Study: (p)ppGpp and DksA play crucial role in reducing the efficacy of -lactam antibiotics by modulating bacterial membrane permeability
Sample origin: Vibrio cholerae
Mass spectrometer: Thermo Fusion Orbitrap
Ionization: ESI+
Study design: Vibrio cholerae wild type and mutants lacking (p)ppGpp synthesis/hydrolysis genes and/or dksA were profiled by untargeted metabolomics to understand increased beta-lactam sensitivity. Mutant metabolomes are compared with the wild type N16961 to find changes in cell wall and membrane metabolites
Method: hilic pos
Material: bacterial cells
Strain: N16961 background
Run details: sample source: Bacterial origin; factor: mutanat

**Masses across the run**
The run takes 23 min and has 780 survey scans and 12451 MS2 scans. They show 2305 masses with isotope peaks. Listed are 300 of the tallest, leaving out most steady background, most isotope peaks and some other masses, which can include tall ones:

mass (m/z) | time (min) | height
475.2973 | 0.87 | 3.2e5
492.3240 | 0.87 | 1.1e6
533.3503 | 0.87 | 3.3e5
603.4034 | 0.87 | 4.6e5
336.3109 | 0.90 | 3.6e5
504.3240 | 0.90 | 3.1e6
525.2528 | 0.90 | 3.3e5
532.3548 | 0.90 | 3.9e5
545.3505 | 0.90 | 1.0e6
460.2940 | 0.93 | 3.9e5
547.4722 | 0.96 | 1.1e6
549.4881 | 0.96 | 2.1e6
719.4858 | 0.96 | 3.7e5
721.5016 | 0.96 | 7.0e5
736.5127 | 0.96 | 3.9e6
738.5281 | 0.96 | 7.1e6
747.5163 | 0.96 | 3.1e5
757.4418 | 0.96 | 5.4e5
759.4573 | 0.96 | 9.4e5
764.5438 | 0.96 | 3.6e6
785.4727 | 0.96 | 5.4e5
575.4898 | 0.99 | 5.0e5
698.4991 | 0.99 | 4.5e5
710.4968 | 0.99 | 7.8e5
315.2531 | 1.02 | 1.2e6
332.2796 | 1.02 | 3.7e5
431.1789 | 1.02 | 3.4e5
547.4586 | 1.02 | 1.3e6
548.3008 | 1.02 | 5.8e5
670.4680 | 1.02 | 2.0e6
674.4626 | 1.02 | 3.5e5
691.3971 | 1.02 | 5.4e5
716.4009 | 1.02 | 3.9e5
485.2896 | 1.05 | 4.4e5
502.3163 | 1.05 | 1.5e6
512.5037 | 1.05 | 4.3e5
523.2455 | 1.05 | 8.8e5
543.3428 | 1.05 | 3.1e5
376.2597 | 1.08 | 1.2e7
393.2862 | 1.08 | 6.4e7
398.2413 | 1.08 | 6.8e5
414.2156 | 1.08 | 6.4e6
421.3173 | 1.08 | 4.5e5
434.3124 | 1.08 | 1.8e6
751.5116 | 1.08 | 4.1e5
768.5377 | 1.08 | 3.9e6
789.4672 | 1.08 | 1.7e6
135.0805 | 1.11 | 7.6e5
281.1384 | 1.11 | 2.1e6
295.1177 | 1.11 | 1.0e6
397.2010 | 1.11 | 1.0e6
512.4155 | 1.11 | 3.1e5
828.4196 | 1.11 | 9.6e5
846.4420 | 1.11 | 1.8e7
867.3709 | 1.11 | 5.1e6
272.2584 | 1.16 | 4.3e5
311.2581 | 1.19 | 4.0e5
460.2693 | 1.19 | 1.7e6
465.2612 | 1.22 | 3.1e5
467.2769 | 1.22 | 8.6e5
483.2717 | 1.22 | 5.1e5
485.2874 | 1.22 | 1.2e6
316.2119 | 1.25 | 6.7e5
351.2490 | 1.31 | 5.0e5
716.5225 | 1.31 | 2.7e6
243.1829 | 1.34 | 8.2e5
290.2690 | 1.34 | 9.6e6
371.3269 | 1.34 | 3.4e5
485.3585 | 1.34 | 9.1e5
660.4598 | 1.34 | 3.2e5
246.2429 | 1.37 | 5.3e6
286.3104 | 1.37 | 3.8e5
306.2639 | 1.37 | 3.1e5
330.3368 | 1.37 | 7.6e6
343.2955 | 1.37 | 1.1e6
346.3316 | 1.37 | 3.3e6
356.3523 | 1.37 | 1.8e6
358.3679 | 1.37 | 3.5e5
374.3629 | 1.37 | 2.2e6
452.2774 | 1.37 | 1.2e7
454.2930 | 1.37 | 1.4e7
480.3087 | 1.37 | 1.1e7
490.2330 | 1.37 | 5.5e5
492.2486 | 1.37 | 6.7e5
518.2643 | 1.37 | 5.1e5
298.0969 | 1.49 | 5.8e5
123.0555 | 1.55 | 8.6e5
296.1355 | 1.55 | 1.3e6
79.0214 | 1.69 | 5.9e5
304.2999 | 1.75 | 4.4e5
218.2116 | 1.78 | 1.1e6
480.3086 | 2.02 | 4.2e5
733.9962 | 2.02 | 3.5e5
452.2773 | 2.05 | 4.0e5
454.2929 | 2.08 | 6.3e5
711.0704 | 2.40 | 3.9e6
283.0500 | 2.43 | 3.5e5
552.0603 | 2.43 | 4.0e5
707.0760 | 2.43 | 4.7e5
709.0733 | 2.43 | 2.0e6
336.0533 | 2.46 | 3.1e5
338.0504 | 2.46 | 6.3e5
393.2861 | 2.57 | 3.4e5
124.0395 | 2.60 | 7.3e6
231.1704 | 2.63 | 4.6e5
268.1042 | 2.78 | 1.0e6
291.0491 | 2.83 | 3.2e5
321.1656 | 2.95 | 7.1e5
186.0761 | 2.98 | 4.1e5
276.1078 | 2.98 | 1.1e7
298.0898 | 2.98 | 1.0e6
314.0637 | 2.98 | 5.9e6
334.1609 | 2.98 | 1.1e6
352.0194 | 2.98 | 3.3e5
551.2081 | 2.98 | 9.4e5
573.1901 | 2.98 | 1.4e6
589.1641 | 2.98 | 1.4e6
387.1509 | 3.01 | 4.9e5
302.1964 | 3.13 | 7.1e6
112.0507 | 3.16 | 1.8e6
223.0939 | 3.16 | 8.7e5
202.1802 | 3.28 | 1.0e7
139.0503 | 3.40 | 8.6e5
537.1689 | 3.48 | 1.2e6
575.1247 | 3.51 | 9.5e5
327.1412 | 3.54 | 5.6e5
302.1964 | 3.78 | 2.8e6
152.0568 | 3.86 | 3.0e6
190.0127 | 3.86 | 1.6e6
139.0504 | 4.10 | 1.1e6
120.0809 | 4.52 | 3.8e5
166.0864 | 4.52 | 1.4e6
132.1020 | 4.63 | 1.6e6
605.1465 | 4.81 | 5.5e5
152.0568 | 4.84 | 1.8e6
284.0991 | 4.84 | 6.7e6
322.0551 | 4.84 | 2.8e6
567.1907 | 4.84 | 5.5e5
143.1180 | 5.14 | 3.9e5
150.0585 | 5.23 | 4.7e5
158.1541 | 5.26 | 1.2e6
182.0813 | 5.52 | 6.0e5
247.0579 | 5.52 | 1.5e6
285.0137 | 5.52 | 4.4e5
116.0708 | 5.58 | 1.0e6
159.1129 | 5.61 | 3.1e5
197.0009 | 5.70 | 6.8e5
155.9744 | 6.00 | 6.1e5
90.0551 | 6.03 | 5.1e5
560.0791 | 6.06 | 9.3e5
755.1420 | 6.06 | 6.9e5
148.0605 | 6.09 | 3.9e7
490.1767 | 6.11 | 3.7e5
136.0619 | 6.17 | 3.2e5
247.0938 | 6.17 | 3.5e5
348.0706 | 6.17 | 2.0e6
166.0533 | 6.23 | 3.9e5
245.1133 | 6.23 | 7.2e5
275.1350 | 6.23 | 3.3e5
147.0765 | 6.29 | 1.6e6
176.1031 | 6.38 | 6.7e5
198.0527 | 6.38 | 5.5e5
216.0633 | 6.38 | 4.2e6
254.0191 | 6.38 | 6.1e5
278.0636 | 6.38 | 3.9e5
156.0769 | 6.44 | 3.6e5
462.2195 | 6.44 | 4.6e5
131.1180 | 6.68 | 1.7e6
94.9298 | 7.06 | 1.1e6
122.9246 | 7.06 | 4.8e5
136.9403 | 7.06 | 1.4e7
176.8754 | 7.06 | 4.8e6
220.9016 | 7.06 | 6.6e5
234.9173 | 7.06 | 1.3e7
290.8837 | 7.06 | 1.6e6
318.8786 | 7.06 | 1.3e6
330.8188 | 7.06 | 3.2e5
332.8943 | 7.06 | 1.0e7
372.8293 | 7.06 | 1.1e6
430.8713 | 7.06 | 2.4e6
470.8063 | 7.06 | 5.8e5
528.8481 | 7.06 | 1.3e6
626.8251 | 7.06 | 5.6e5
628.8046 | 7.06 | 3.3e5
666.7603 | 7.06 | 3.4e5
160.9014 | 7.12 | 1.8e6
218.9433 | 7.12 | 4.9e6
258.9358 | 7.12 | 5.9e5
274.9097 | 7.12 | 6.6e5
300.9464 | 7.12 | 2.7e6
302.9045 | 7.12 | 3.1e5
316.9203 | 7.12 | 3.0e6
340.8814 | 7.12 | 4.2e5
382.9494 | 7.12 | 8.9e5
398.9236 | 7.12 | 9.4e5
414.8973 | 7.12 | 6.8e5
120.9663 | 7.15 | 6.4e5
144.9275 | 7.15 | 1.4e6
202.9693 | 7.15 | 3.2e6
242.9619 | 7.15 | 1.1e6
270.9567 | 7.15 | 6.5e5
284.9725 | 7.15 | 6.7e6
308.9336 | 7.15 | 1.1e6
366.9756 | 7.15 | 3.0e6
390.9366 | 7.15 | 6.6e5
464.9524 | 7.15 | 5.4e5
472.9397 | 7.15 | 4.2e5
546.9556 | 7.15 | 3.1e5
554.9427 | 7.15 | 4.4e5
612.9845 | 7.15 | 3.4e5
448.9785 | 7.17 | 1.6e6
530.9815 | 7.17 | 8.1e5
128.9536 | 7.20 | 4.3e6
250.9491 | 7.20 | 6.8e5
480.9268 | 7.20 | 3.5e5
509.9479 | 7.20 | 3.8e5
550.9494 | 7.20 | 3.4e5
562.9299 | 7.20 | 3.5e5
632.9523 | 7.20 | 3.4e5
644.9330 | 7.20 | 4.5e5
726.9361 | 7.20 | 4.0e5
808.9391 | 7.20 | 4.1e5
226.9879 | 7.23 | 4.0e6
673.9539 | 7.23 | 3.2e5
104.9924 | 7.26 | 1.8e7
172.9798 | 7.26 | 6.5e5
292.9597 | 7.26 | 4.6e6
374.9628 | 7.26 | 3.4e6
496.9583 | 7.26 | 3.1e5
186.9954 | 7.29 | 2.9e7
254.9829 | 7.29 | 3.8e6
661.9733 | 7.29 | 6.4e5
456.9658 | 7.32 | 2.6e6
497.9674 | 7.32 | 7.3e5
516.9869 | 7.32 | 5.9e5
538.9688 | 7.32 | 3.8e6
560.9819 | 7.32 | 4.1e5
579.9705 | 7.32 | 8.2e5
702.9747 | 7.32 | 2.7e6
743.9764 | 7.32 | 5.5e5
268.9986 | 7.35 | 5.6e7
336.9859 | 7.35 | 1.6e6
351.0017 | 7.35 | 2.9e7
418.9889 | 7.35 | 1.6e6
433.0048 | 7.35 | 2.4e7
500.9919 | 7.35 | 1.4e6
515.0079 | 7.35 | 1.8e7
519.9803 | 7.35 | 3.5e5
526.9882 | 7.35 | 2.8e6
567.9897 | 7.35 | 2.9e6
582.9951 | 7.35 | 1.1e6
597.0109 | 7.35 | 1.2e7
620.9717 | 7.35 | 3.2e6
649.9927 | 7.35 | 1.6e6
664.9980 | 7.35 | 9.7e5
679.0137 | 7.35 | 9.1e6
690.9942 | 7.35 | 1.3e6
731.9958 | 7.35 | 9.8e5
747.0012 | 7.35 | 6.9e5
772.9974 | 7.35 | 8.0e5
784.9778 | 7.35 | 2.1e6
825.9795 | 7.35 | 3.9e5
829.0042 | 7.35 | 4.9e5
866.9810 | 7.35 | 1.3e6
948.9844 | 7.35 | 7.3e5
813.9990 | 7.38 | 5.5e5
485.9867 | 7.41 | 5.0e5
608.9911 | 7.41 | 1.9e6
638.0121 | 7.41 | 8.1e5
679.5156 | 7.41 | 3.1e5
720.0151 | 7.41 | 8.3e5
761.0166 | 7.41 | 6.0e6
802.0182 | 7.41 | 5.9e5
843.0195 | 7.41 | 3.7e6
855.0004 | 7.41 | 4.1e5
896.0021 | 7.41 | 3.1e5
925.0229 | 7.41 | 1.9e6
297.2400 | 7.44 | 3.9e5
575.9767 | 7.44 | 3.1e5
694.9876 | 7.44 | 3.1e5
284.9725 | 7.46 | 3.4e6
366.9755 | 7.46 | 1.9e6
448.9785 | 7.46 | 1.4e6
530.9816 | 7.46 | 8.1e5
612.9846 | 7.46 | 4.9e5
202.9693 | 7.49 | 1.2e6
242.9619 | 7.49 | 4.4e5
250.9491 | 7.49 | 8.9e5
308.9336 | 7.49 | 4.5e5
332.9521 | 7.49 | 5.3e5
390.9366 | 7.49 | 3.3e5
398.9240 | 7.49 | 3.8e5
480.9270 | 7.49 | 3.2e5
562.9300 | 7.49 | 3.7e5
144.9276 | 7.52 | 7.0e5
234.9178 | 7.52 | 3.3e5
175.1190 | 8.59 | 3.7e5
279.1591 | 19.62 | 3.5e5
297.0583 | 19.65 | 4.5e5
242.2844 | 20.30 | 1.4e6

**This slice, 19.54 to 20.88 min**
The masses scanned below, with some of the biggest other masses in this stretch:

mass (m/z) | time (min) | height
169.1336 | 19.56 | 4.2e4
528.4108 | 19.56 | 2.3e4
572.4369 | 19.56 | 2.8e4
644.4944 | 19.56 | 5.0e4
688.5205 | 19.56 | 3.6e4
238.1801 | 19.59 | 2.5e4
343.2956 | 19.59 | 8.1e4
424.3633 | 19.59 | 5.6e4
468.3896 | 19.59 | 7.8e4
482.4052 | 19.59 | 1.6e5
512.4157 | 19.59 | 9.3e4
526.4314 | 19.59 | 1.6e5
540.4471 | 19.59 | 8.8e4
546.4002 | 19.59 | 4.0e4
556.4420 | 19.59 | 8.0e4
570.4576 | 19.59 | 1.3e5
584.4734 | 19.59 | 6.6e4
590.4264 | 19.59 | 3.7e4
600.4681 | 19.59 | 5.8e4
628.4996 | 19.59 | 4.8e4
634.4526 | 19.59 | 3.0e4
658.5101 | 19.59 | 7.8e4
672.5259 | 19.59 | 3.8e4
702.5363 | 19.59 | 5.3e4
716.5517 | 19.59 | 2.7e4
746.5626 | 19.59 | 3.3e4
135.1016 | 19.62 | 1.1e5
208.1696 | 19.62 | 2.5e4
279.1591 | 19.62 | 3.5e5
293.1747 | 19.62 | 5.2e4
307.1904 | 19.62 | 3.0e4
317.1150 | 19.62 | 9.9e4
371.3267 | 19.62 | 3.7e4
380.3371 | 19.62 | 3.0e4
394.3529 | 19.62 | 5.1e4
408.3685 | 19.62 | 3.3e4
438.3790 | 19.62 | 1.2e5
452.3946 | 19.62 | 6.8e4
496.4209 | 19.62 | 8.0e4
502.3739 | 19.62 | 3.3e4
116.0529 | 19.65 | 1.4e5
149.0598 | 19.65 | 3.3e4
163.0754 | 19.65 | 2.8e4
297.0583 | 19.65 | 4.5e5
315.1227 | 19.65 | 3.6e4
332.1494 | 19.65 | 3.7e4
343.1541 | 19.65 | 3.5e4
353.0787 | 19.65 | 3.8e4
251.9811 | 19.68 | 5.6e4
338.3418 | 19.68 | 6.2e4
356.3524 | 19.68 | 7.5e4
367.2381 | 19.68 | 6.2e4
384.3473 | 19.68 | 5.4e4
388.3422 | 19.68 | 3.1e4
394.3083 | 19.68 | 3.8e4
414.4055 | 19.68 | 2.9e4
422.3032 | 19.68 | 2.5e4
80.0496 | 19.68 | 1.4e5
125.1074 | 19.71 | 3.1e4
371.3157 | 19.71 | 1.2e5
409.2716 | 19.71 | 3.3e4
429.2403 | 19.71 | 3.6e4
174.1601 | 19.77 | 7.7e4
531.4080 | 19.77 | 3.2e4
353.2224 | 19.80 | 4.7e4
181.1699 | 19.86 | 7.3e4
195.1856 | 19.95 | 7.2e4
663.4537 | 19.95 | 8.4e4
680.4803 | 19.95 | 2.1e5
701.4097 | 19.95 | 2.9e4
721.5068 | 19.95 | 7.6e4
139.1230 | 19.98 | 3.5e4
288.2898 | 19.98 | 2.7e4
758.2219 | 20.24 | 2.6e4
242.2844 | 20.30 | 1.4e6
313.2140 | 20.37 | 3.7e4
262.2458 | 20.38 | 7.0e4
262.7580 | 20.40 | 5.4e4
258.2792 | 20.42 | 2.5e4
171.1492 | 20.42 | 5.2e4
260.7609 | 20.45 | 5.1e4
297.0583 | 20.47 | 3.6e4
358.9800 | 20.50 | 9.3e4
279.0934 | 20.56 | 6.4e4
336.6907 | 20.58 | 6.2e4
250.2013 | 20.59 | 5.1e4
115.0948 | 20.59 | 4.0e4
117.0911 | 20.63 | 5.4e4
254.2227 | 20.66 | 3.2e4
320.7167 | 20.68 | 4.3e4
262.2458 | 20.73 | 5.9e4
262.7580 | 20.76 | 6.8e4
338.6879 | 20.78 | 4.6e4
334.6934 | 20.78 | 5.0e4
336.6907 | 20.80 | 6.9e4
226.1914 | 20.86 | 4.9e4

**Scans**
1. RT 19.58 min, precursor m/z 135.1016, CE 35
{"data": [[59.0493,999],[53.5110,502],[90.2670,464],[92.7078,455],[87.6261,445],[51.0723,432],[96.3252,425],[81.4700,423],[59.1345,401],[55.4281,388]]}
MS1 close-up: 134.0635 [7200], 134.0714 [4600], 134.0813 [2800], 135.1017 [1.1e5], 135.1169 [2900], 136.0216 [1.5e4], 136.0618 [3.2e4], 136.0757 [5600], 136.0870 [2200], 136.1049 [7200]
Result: The ion is C6H15O3+. This scan alone may not settle the call. Some main peaks are unassigned, so the spectrum may be mixed.

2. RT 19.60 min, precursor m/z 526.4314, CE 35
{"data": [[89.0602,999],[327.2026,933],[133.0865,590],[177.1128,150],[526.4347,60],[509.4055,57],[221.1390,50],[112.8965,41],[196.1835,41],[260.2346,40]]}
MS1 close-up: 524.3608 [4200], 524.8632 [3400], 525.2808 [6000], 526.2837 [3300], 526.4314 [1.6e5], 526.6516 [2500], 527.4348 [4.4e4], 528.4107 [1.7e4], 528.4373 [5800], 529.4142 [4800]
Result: Likely formula C27H56O8 ([M+NH4]+, ion C27H60NO8+). Confidence 0.97.
Possible structures for C27H56O8 [M+NH4]+ (probability): 0.19 CCCCCCCCCCCCCOCCOCCOCCOCCOCCOCCOCCO; 0.10 CCCCCCCCCCCC(C)OCCOCCOCCOCCOCCOCCOCCO (in silico); 0.71 other
Assigned peaks: m/z 526.4347 C27H60NO8+ precursor; m/z 509.4055 C27H57O8+ loss of NH3; m/z 327.2026 C14H31O8+

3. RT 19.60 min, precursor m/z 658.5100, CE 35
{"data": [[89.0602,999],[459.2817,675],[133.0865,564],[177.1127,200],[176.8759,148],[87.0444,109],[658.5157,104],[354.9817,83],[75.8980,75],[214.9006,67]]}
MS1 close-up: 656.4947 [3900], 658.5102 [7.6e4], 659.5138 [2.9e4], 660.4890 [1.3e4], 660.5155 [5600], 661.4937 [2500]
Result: Likely formula C33H68O11 ([M+NH4]+, ion C33H72NO11+). Confidence 0.77.
Possible structures for C33H68O11 [M+NH4]+ (probability): 0.23 C13-Alcohol-10-ethoxylate, CCCCCCCCCCCCCOCCOCCOCCOCCOCCOCCOCCOCCOCCOCCO; 0.20 CCCCCCCCCCCC(C)OCCOCCOCCOCCOCCOCCOCCOCCOCCOCCO; 0.05 CC(C)CCCCCCCCCCOCCOCCOCCOCCOCCOCCOCCOCCOCCOCCO; 0.52 other
Assigned peaks: m/z 658.5157 C33H72NO11+ precursor; m/z 459.2817 C20H43O11+; m/z 177.1127 C8H17O4+; m/z 133.0865 C6H13O3+; m/z 89.0602 C4H9O2+; m/z 87.0444 C4H7O2+

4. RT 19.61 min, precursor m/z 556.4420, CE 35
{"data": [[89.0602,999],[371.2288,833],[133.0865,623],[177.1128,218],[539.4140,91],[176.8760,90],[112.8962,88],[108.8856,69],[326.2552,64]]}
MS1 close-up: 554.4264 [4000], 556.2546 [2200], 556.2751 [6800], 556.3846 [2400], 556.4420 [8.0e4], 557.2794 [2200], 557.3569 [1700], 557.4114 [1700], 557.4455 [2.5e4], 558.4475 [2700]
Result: Likely Octaethylene glycol monododecyl ether, CCCCCCCCCCCCOCCOCCOCCOCCOCCOCCOCCOCCO or a close isomer (C28H58O9, [M+NH4]+). Confidence 0.74. Likely class: Organooxygen compounds.
Assigned peaks: m/z 371.2288 C16H35O9+; m/z 177.1128 C8H17O4+; m/z 133.0865 C6H13O3+; m/z 89.0602 C4H9O2+

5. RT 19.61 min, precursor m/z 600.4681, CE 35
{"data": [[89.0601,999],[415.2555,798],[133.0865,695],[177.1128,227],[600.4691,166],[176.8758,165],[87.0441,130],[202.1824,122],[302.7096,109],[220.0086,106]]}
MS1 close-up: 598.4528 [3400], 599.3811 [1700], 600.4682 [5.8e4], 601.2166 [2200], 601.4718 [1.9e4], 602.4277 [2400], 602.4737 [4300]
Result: Likely Polidocanol, CCCCCCCCCCCCOCCOCCOCCOCCOCCOCCOCCOCCOCCO or a close isomer (C30H62O10, [M+NH4]+). Confidence 0.81. Likely class: Organooxygen compounds.
Assigned peaks: m/z 600.4691 C30H66NO10+ precursor; m/z 415.2555 C18H39O10+; m/z 177.1128 C8H17O4+; m/z 133.0865 C6H13O3+; m/z 89.0601 C4H9O2+; m/z 87.0441 C4H7O2+

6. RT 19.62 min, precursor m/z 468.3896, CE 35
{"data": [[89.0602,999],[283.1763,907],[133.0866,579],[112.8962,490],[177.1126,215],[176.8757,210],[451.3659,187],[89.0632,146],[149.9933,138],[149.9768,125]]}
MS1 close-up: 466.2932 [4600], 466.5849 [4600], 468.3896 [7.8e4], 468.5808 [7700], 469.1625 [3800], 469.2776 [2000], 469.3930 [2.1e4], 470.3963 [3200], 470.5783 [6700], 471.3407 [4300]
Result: [M+NH4]+ of C24H50O7; a weak lead is Hexaethylene glycol monododecyl ether, CCCCCCCCCCCCOCCOCCOCCOCCOCCOCCO or something close to it. Confidence 0.51.
Possible structures for C24H50O7 [M+NH4]+ (probability): 0.35 Hexaethylene glycol monododecyl ether, CCCCCCCCCCCCOCCOCCOCCOCCOCCOCCO; 0.04 CCCCCCCCCCCCC(O)COCCOCCOCCOCCOCCO; 0.61 other
Assigned peaks: m/z 451.3659 C24H51O7+ loss of NH3; m/z 283.1763 C12H27O7+

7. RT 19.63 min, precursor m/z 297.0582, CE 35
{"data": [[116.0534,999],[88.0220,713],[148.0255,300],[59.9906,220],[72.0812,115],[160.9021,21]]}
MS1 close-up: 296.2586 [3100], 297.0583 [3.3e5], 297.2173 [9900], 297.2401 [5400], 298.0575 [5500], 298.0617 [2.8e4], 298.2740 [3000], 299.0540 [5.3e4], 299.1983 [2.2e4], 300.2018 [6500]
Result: Best ion formula, uncertain: C9H17N2O5S2+. Confidence 0.87. Likely class: Organonitrogen compounds.
Assigned peaks: m/z 116.0534 C5H10NS+; m/z 88.0220 C3H6NS+; m/z 72.0812 C4H10N+; m/z 59.9906 CH2NS+

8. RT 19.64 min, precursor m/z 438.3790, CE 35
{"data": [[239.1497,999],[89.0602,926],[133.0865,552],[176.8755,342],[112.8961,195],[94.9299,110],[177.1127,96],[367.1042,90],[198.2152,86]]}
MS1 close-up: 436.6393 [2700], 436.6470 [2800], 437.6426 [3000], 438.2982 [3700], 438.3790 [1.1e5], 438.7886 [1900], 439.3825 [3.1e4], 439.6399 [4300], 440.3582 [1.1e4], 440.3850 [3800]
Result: Likely formula C23H48O6 ([M+NH4]+, ion C23H52NO6+). Confidence 0.90. Likely class: Organooxygen compounds.
Possible structures for C23H48O6 [M+NH4]+ (probability): 0.15 2-[2-[2-[2-(2-tridecoxyethoxy)ethoxy]ethoxy]ethoxy]ethanol, CCCCCCCCCCCCCOCCOCCOCCOCCOCCO; 0.05 CCCCCCCCCCCC(C)OCCOCCOCCOCCOCCO (in silico); 0.80 other
Assigned peaks: m/z 239.1497 C10H23O6+

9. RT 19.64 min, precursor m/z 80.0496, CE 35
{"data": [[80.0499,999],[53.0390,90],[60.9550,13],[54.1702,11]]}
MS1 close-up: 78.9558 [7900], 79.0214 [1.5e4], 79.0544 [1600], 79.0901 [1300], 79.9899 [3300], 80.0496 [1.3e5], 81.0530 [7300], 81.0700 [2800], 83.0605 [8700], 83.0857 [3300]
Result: The ion is C5H6N+. This scan alone may not settle the call. Confidence 0.98.
Assigned peaks: m/z 80.0499 C5H6N+ precursor; m/z 53.0390 C4H5+ loss of HCN

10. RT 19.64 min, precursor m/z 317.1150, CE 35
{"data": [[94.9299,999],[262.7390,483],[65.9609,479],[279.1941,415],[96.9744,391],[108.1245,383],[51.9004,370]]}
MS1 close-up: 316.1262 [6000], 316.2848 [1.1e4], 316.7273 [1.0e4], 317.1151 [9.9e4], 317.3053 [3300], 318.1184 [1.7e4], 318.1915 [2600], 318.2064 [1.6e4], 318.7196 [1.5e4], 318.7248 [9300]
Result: The ion is C16H22KO4+. Another ion of the same compound would help confirm this. Some main peaks are unassigned, so the spectrum may be mixed.

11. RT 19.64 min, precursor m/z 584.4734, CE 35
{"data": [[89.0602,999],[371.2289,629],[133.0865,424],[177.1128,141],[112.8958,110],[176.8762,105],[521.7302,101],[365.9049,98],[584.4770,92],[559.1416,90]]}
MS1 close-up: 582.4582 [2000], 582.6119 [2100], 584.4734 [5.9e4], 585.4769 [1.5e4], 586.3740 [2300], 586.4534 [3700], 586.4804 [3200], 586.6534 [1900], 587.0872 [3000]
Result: Likely formula C30H62O9 ([M+NH4]+, ion C30H66NO9+). This scan alone may not settle the call. Confidence 0.77.
Possible structures for C30H62O9 [M+NH4]+ (probability): 0.32 CCCCCCCCCCCCCCOCCOCCOCCOCCOCCOCCOCCOCCO; 0.68 other
Assigned peaks: m/z 584.4770 C30H66NO9+ precursor; m/z 371.2289 C16H35O9+; m/z 177.1128 C8H17O4+; m/z 133.0865 C6H13O3+; m/z 89.0602 C4H9O2+

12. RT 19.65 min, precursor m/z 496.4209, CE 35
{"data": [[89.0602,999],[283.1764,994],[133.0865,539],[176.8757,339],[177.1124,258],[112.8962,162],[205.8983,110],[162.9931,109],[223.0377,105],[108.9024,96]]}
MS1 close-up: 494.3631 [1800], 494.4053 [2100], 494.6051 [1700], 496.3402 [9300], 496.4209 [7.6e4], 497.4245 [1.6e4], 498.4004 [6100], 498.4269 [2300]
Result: Best ion formula, uncertain: C26H58NO7+. This spectrum alone may not be enough to confirm it. Confidence 0.82.
Possible structures for C26H54O7 [M+NH4]+ (probability): 0.27 3,6,9,12,15,18-Hexaoxadotriacontan-1-ol, CCCCCCCCCCCCCCOCCOCCOCCOCCOCCOCCO; 0.73 other
Assigned peaks: m/z 283.1764 C12H27O7+

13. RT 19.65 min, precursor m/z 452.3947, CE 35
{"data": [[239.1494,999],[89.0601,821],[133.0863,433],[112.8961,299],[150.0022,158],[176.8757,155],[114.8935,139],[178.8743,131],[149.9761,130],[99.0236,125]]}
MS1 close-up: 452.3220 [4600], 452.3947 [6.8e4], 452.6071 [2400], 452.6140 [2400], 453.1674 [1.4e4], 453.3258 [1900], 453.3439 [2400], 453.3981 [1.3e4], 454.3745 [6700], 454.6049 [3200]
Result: Likely formula C24H50O6 ([M+NH4]+, ion C24H54NO6+). Confidence 0.79.
Possible structures for C24H50O6 [M+NH4]+ (probability): 0.37 CCCCCCCCCCCCCCOCCOCCOCCOCCOCCO; 0.03 CCCCCCCCCCC(C)CCOCCOCCOCCOCCOCCO (in silico); 0.03 CCCCCCCCCCCCC(C)OCCOCCOCCOCCOCCO (in silico); 0.57 other
Assigned peaks: m/z 239.1494 C10H23O6+

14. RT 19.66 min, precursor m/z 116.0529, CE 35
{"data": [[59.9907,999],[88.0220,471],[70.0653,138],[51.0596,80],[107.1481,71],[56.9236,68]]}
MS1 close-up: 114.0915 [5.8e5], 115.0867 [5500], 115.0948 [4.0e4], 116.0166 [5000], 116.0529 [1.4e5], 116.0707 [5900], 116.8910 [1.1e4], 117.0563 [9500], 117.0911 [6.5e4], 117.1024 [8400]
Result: Appears at about the same time as scan 7, which has this ion among its fragments, so it may be a piece formed before the scan. Going by this scan only: The ion is C5H10NS+. Confidence 1.00.
Assigned peaks: m/z 88.0220 C3H6NS+ loss of C2H4; m/z 70.0653 C4H8N+ loss of CH2S; m/z 59.9907 CH2NS+ loss of C4H8

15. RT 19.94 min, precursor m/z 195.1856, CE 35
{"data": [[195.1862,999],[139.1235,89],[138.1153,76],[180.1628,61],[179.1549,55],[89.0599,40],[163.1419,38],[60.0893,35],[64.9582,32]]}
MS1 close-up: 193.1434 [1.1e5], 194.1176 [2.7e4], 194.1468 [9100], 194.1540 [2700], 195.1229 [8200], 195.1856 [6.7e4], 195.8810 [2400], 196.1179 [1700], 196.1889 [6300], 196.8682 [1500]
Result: The ion is C12H23N2+. Confidence 0.99.
Assigned peaks: m/z 195.1862 C12H23N2+ precursor; m/z 179.1549 C11H19N2+ loss of CH4; m/z 139.1235 C8H15N2+ loss of C4H8

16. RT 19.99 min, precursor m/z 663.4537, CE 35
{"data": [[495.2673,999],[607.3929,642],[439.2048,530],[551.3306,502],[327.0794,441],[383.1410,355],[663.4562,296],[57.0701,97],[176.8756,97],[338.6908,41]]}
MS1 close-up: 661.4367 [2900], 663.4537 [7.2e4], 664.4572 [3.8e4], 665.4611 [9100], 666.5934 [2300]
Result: Level 3: C42H63O4P | [M+H]+ | Tris(2,4-di-tert-butylphenyl)phosphate or isomer | CC(C)(C)c1ccc(OP(=O)(Oc2ccc(C(C)(C)C)cc2C(C)(C)C)Oc2ccc(C(C)(C)C)cc2C(C)(C)C)c(C(C)(C)C)c1.
Assigned peaks: m/z 663.4562 C42H64O4P+ precursor; m/z 607.3929 C38H56O4P+ loss of C4H8; m/z 551.3306 C34H48O4P+; m/z 495.2673 C30H40O4P+; m/z 439.2048 C26H32O4P+; m/z 383.1410 C22H24O4P+

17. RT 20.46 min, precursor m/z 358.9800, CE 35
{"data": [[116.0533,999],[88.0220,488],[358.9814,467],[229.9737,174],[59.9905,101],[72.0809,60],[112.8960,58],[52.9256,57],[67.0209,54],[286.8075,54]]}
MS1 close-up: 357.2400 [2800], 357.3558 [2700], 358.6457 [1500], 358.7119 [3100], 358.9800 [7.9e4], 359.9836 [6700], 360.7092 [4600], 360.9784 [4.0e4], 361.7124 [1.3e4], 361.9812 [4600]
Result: Reads as aluminium adduct ion (AlC15H8O7S+). Confidence 0.62.

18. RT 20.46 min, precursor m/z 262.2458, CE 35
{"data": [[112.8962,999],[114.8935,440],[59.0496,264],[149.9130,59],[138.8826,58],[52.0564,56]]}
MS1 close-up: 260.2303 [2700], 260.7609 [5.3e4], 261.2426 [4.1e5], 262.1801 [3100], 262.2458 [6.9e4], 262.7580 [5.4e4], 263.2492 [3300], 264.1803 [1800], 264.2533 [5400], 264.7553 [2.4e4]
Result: The ion is C15H33O3+. The selected precursor is its M+1 isotope peak.

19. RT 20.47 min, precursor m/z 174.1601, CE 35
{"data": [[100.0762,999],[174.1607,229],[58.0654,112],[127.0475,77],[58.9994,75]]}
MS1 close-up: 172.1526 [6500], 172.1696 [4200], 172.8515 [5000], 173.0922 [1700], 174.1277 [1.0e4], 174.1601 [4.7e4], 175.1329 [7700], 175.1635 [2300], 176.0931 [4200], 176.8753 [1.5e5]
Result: Likely formula C8H19N3O ([M+H]+, ion C8H20N3O+). Confidence 0.80.
Possible structures for C8H19N3O [M+H]+ (probability): 0.44 N-[3-(3-aminopropylamino)propyl]acetamide, CC(=O)NCCCNCCCN; 0.05 4-(3-aminopropylamino)-N-methylbutanamide, CNC(=O)CCCNCCCN; 0.05 N-[1-(3-aminopropylamino)propan-2-yl]acetamide, CC(=O)NC(C)CNCCCN; 0.46 other
Assigned peaks: m/z 174.1607 C8H20N3O+ precursor; m/z 100.0762 C5H10NO+ loss of C3H10N2; m/z 58.0654 C3H8N+

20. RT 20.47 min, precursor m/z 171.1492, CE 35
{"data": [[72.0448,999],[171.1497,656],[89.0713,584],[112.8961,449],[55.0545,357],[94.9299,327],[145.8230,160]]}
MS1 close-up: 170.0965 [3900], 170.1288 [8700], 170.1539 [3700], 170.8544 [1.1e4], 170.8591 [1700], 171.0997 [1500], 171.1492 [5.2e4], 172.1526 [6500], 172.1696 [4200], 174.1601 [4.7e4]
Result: [M+H]+ of C9H18N2O; best candidate, uncertain: 3-Cyclohexyl-1,1-dimethylurea, CN(C)C(=O)NC1CCCCC1. Confidence 0.60.
Possible structures for C9H18N2O [M+H]+ (probability): 0.60 3-Cyclohexyl-1,1-dimethylurea, CN(C)C(=O)NC1CCCCC1; 0.05 N,N,4,4,6-pentamethyl-5,6-dihydro-1,3-oxazin-2-amine, CC1CC(C)(C)N=C(N(C)C)O1; 0.35 other
Assigned peaks: m/z 171.1497 C9H19N2O+ precursor; m/z 89.0713 C3H9N2O+ loss of C6H10; m/z 72.0448 C3H6NO+ loss of C6H13N; m/z 55.0545 C4H7+

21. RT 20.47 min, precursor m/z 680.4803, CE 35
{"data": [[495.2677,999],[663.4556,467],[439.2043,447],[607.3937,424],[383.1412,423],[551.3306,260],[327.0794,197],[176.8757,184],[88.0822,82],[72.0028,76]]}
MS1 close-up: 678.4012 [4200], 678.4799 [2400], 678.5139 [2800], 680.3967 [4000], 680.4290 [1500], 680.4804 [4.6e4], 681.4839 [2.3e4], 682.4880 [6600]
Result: This mass peaks at the same time as that of scan 16, and together they fit one molecule, C42H63O4P, as [M+H]+ there and [M+NH4]+ here. Likely Tris(2,4-di-tert-butylphenyl)phosphate, CC(C)(C)c1ccc(OP(=O)(Oc2ccc(C(C)(C)C)cc2C(C)(C)C)Oc2ccc(C(C)(C)C)cc2C(C)(C)C)c(C(C)(C)C)c1 (C42H63O4P, [M+NH4]+). Confidence 0.82. Likely class: Organic phosphoric acids and derivatives.
Possible structures for C42H63O4P [M+NH4]+ (probability): 0.82 Tris(2,4-di-tert-butylphenyl)phosphate, CC(C)(C)c1ccc(OP(=O)(Oc2ccc(C(C)(C)C)cc2C(C)(C)C)Oc2ccc(C(C)(C)C)cc2C(C)(C)C)c(C(C)(C)C)c1; 0.18 other
Assigned peaks: m/z 663.4556 C42H64O4P+ loss of NH3; m/z 607.3937 C38H56O4P+ loss of C4H11N; m/z 551.3306 C34H48O4P+; m/z 495.2677 C30H40O4P+; m/z 439.2043 C26H32O4P+; m/z 383.1412 C22H24O4P+; m/z 327.0794 C18H16O4P+

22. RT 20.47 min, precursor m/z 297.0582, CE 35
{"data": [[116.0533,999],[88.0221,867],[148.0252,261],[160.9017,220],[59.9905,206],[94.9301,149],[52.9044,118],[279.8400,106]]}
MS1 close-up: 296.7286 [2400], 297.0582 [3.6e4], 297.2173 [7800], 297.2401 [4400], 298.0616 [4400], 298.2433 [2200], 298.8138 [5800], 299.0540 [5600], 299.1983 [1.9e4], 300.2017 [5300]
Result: Best ion formula, uncertain: C9H17N2O5S2+. Confidence 0.87.
Assigned peaks: m/z 116.0533 C5H10NS+; m/z 88.0221 C3H6NS+; m/z 59.9905 CH2NS+

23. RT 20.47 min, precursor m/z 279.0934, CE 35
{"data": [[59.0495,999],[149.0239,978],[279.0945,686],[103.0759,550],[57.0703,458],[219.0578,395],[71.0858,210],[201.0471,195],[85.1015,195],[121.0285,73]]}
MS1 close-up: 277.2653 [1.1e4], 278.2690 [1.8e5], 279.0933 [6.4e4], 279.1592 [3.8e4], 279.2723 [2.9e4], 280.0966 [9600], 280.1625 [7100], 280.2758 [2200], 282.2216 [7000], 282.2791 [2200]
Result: Best ion formula, uncertain: C18H16OP+. The spectrum may be mixed.

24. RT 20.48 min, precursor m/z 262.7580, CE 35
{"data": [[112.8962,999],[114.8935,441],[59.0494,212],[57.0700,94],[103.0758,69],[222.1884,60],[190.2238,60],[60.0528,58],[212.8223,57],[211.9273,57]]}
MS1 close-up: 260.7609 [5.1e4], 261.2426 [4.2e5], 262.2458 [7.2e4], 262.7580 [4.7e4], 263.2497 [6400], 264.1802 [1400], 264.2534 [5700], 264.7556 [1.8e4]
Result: Reads as inorganic or metal-containing ion. This scan alone may not settle the call. Confidence 0.78. The spectrum may be mixed.

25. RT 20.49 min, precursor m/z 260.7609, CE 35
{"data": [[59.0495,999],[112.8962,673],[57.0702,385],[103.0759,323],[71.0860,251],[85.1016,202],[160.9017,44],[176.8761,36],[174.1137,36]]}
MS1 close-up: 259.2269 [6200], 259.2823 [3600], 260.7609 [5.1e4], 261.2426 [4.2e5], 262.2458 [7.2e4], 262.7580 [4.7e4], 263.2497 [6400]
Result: No formula scored well. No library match. The spectrum may be mixed.

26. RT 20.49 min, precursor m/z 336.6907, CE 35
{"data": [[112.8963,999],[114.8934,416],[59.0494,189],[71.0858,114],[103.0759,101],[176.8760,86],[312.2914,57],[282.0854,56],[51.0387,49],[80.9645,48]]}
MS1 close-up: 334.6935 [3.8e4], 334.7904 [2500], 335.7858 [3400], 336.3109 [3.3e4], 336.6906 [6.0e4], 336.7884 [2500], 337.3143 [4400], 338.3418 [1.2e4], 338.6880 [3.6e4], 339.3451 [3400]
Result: Reads as inorganic or metal-containing ion. Confidence 0.80.

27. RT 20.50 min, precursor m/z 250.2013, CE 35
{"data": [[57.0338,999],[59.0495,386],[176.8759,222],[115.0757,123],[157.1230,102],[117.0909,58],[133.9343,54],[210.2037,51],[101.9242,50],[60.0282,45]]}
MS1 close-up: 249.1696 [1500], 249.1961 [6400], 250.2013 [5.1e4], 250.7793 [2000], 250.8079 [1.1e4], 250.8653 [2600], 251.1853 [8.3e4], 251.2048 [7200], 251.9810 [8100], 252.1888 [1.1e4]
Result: Best ion formula, uncertain: C12H28NO4+. Confidence 0.67.
Possible structures for C12H24O4 [M+NH4]+ (probability): 0.31 C=CCOCC(C)OCC(C)OCC(C)O; 0.05 2-[2-(2-prop-2-enoxypropoxy)propoxy]propan-1-ol, C=CCOC(C)COC(C)COC(C)CO; 0.64 other
Assigned peaks: m/z 157.1230 C9H17O2+; m/z 117.0909 C6H13O2+; m/z 115.0757 C6H11O2+; m/z 59.0495 C3H7O+; m/z 57.0338 C3H5O+

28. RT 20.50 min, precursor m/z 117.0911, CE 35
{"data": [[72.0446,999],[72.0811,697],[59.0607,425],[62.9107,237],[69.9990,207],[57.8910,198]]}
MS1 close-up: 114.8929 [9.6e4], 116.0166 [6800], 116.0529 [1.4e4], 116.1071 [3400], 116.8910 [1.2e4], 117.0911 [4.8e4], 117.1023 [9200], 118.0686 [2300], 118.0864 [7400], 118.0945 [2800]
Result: The ion is C6H13O2+. This scan alone may not settle the call. Some main peaks are unassigned, so the spectrum may be mixed.

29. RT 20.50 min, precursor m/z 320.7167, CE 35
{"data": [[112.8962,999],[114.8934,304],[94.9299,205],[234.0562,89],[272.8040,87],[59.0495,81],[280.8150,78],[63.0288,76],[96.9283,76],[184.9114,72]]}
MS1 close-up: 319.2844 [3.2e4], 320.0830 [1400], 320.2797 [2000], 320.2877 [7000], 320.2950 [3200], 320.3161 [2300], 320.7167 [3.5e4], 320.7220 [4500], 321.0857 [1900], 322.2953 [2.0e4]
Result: Reads as inorganic or metal-containing ion. This scan alone may not settle the call. Confidence 0.78.

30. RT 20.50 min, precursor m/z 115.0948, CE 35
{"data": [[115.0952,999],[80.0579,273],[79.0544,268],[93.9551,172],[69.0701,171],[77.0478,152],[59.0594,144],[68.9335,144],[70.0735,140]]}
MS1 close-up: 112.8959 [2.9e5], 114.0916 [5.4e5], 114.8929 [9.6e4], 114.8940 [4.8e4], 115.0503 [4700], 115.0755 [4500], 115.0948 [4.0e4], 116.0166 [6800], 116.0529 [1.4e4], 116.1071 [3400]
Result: The ion is C6H12NO+. The selected precursor is its M+1 isotope peak. The spectrum may be mixed.

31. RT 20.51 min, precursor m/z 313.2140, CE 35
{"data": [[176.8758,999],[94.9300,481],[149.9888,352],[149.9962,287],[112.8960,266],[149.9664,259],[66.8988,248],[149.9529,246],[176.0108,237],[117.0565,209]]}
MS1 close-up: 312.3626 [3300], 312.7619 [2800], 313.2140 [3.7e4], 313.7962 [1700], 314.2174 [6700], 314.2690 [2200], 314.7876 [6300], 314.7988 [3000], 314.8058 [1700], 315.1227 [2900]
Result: The ion is C16H34KO3+. Another ion of the same compound would help confirm this. Some main peaks are unassigned, so the spectrum may be mixed.

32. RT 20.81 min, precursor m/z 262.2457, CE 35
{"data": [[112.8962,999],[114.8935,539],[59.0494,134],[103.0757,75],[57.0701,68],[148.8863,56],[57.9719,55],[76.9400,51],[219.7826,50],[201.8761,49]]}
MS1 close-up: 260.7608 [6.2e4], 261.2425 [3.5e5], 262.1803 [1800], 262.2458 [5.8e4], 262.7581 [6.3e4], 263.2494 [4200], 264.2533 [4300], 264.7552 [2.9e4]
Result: The ion is C15H33O3+. The selected precursor is its M+1 isotope peak. The spectrum may be mixed.

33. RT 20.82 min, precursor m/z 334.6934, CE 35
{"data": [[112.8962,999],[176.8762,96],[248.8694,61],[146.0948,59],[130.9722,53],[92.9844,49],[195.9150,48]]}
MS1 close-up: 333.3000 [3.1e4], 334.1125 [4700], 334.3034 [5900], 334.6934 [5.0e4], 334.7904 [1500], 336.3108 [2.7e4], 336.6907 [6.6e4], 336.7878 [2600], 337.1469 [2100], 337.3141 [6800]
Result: Reads as inorganic or metal-containing ion. Confidence 0.65.

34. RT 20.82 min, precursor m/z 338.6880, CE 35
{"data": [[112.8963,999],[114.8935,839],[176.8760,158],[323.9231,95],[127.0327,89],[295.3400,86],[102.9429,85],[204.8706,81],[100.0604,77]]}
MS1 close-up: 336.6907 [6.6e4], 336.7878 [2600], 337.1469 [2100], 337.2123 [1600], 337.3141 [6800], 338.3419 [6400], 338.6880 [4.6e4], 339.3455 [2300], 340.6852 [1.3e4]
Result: Reads as inorganic or metal-containing ion. This scan alone may not settle the call. Confidence 0.78.

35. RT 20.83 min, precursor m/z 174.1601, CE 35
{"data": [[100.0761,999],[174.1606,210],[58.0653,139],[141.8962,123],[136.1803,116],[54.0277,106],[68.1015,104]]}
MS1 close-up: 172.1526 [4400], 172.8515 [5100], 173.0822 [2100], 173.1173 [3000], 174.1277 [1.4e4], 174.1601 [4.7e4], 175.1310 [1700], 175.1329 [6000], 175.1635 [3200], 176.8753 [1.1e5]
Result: Best ion formula, uncertain: C8H20N3O+. Confidence 0.83.
Possible structures for C8H19N3O [M+H]+ (probability): 0.11 N-[2-[2-aminoethyl(methyl)amino]ethyl]-N-methylacetamide, CC(=O)N(C)CCN(C)CCN; 0.89 other
Assigned peaks: m/z 174.1606 C8H20N3O+ precursor; m/z 100.0761 C5H10NO+ loss of C3H10N2; m/z 58.0653 C3H8N+

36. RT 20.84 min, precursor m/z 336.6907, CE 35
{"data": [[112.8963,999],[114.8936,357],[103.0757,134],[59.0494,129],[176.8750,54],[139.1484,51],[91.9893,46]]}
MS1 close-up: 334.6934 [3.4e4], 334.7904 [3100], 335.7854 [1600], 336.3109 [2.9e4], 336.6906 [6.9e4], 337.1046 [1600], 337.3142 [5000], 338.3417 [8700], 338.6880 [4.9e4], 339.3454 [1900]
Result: Reads as inorganic or metal-containing ion. Confidence 0.80.

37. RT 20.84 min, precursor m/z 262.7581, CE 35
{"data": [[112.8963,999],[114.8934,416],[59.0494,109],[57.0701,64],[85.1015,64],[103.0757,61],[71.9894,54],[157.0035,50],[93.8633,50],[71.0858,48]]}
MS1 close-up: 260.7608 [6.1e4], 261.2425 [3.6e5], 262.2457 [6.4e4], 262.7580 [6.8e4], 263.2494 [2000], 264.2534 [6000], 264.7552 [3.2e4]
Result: Reads as inorganic or metal-containing ion. This scan alone may not settle the call. Confidence 0.78.

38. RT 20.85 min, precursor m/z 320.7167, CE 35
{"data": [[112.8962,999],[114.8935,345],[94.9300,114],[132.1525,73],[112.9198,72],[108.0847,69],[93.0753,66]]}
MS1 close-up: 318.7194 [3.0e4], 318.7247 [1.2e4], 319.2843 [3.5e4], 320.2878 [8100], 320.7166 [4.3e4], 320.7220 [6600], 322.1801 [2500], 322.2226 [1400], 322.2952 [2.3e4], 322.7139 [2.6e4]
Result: Reads as inorganic or metal-containing ion. This scan alone may not settle the call. Confidence 0.78.

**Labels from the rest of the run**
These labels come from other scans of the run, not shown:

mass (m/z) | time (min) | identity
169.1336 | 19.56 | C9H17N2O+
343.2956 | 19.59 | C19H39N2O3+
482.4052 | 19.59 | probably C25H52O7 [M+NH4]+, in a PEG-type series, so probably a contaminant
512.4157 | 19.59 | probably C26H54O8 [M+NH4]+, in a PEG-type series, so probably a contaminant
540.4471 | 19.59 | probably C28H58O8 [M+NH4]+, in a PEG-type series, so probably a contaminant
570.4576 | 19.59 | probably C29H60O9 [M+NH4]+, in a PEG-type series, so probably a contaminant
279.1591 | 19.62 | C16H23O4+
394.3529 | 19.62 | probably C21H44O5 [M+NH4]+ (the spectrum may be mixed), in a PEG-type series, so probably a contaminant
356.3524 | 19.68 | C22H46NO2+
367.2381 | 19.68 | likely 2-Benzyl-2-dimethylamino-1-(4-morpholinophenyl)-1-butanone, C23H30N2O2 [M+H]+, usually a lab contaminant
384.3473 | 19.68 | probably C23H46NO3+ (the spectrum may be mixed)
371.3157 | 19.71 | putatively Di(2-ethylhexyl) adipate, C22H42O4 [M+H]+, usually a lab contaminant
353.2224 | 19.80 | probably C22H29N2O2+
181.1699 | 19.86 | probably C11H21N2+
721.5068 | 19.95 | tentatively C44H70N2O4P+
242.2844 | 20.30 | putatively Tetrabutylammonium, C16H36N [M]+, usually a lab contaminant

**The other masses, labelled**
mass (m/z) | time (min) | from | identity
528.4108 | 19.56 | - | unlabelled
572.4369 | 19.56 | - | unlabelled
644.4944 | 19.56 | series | probably an ethoxylated polymer, one of a series 44.026 Da apart in neutral mass
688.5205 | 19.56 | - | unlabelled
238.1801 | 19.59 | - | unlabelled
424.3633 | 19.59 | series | probably an ethoxylated polymer, one of a series 44.026 Da apart in neutral mass
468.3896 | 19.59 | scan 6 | tentatively Hexaethylene glycol monododecyl ether or an isomer, C24H50O7 [M+NH4]+, usually a lab contaminant
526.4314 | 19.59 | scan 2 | probably C27H56O8 [M+NH4]+, in a PEG-type series, so probably a contaminant
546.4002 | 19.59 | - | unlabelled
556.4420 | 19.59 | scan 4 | likely Octaethylene glycol monododecyl ether or an isomer, C28H58O9 [M+NH4]+, usually a lab contaminant
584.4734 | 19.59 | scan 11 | probably C30H62O9 [M+NH4]+, in a PEG-type series, so probably a contaminant
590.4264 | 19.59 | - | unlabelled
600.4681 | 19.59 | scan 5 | likely Polidocanol or an isomer, C30H62O10 [M+NH4]+, usually a lab contaminant
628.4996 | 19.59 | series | probably an ethoxylated polymer, one of a series 44.026 Da apart in neutral mass
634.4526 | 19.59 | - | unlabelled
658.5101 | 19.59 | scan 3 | probably C33H68O11 [M+NH4]+
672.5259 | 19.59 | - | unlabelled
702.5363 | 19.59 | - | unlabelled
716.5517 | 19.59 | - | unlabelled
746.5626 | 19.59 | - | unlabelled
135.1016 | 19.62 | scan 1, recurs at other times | probably C6H15O3+ (the spectrum may be mixed) (perhaps background, or a peak's tail)
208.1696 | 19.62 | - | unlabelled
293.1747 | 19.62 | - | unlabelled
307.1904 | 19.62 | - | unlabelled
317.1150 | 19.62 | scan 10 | probably C16H22KO4+ (the spectrum may be mixed)
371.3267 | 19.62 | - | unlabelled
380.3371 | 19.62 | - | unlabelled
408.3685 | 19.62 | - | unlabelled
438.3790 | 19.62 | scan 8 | probably C23H48O6 [M+NH4]+, in a PEG-type series, so probably a contaminant
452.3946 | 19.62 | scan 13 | probably C24H50O6 [M+NH4]+, in a PEG-type series, so probably a contaminant
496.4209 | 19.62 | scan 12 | tentatively C26H58NO7+, in a PEG-type series, so probably a contaminant
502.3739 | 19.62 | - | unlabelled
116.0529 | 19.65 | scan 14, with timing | C5H10NS+, probably an in-source fragment of the molecule that gives 297.0583 (tentatively C9H17N2O5S2+)
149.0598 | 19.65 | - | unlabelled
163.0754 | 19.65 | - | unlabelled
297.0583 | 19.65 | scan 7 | tentatively C9H17N2O5S2+
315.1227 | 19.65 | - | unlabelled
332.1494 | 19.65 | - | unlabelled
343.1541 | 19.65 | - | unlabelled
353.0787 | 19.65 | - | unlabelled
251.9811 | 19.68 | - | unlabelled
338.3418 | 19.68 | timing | probably [M+H-H2O]+ of the molecule that gives 356.3524 (C22H45NO2)
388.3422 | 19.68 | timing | probably [M+NH4]+ of the molecule that gives 371.3157 (putatively Di(2-ethylhexyl) adipate), usually a lab contaminant
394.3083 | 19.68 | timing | probably [M+K]+ of the molecule that gives 356.3524 (C22H45NO2)
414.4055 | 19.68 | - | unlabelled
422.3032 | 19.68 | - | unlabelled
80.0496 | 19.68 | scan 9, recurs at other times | probably C5H6N+ (perhaps background, or a peak's tail)
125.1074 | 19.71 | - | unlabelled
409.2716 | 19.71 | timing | probably [M+K]+ of the molecule that gives 371.3157 (putatively Di(2-ethylhexyl) adipate), usually a lab contaminant
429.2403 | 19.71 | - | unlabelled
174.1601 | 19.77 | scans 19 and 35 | probably C8H19N3O [M+H]+
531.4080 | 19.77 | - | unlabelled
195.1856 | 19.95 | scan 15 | C12H23N2+
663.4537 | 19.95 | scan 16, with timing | probably [M+H]+ of the molecule that gives 680.4803 (likely Tris(2,4-di-tert-butylphenyl)phosphate), usually a lab contaminant
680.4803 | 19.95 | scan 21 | likely Tris(2,4-di-tert-butylphenyl)phosphate, C42H63O4P [M+NH4]+, usually a lab contaminant
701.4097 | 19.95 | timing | probably [M+K]+ of the molecule that gives 680.4803 (likely Tris(2,4-di-tert-butylphenyl)phosphate), usually a lab contaminant
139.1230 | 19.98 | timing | probably an in-source fragment of the molecule that gives 195.1856 (C12H23N2+)
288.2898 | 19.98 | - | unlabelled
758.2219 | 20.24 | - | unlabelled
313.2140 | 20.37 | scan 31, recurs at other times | probably C16H34KO3+ (the spectrum may be mixed) (perhaps background, or a peak's tail)
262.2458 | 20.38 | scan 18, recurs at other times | perhaps an isotope peak of C15H33O3+ (perhaps background, or a peak's tail)
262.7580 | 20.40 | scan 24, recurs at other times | probably an inorganic or metal-containing ion (perhaps background, or a peak's tail)
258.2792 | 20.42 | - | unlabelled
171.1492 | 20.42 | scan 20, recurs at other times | tentatively 3-Cyclohexyl-1,1-dimethylurea, C9H18N2O [M+H]+ (perhaps background, or a peak's tail)
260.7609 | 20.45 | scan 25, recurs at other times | unlabelled (perhaps background, or a peak's tail)
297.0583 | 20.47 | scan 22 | tentatively C9H17N2O5S2+
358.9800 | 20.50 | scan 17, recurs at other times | probably an aluminium adduct ion (perhaps background, or a peak's tail)
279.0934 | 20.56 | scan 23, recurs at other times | tentatively C18H16OP+ (the spectrum may be mixed) (perhaps background, or a peak's tail)
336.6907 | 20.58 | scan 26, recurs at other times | probably an inorganic or metal-containing ion (perhaps background, or a peak's tail)
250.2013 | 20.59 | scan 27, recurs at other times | tentatively C12H28NO4+ (perhaps background, or a peak's tail)
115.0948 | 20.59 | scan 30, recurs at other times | perhaps an isotope peak of C6H12NO+ (perhaps background, or a peak's tail)
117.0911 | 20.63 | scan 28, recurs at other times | probably C6H13O2+ (the spectrum may be mixed) (perhaps background, or a peak's tail)
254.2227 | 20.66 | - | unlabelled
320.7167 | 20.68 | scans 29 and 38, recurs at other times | probably an inorganic or metal-containing ion (perhaps background, or a peak's tail)
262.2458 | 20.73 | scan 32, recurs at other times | perhaps an isotope peak of C15H33O3+ (perhaps background, or a peak's tail)
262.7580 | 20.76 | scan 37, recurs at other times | probably an inorganic or metal-containing ion (perhaps background, or a peak's tail)
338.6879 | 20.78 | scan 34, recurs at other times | probably an inorganic or metal-containing ion (perhaps background, or a peak's tail)
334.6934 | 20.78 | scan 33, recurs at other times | probably an inorganic or metal-containing ion (perhaps background, or a peak's tail)
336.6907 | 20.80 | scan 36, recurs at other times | probably an inorganic or metal-containing ion (perhaps background, or a peak's tail)
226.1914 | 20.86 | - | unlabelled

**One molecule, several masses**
- At 19.68 min, 3 masses probably come from one molecule, C22H45NO2: 356.3524 [M+H]+, 394.3083 [M+K]+ and 338.3418 [M+H-H2O]+.
- At 19.71 min, 3 masses probably come from one molecule, putatively Di(2-ethylhexyl) adipate (C22H42O4), usually a lab contaminant: 371.3157 [M+H]+, 388.3422 [M+NH4]+ and 409.2716 [M+K]+.
- At 19.95 min, 3 masses probably come from one molecule, likely Tris(2,4-di-tert-butylphenyl)phosphate (C42H63O4P), usually a lab contaminant: 680.4803 [M+NH4]+, 663.4537 [M+H]+ and 701.4097 [M+K]+.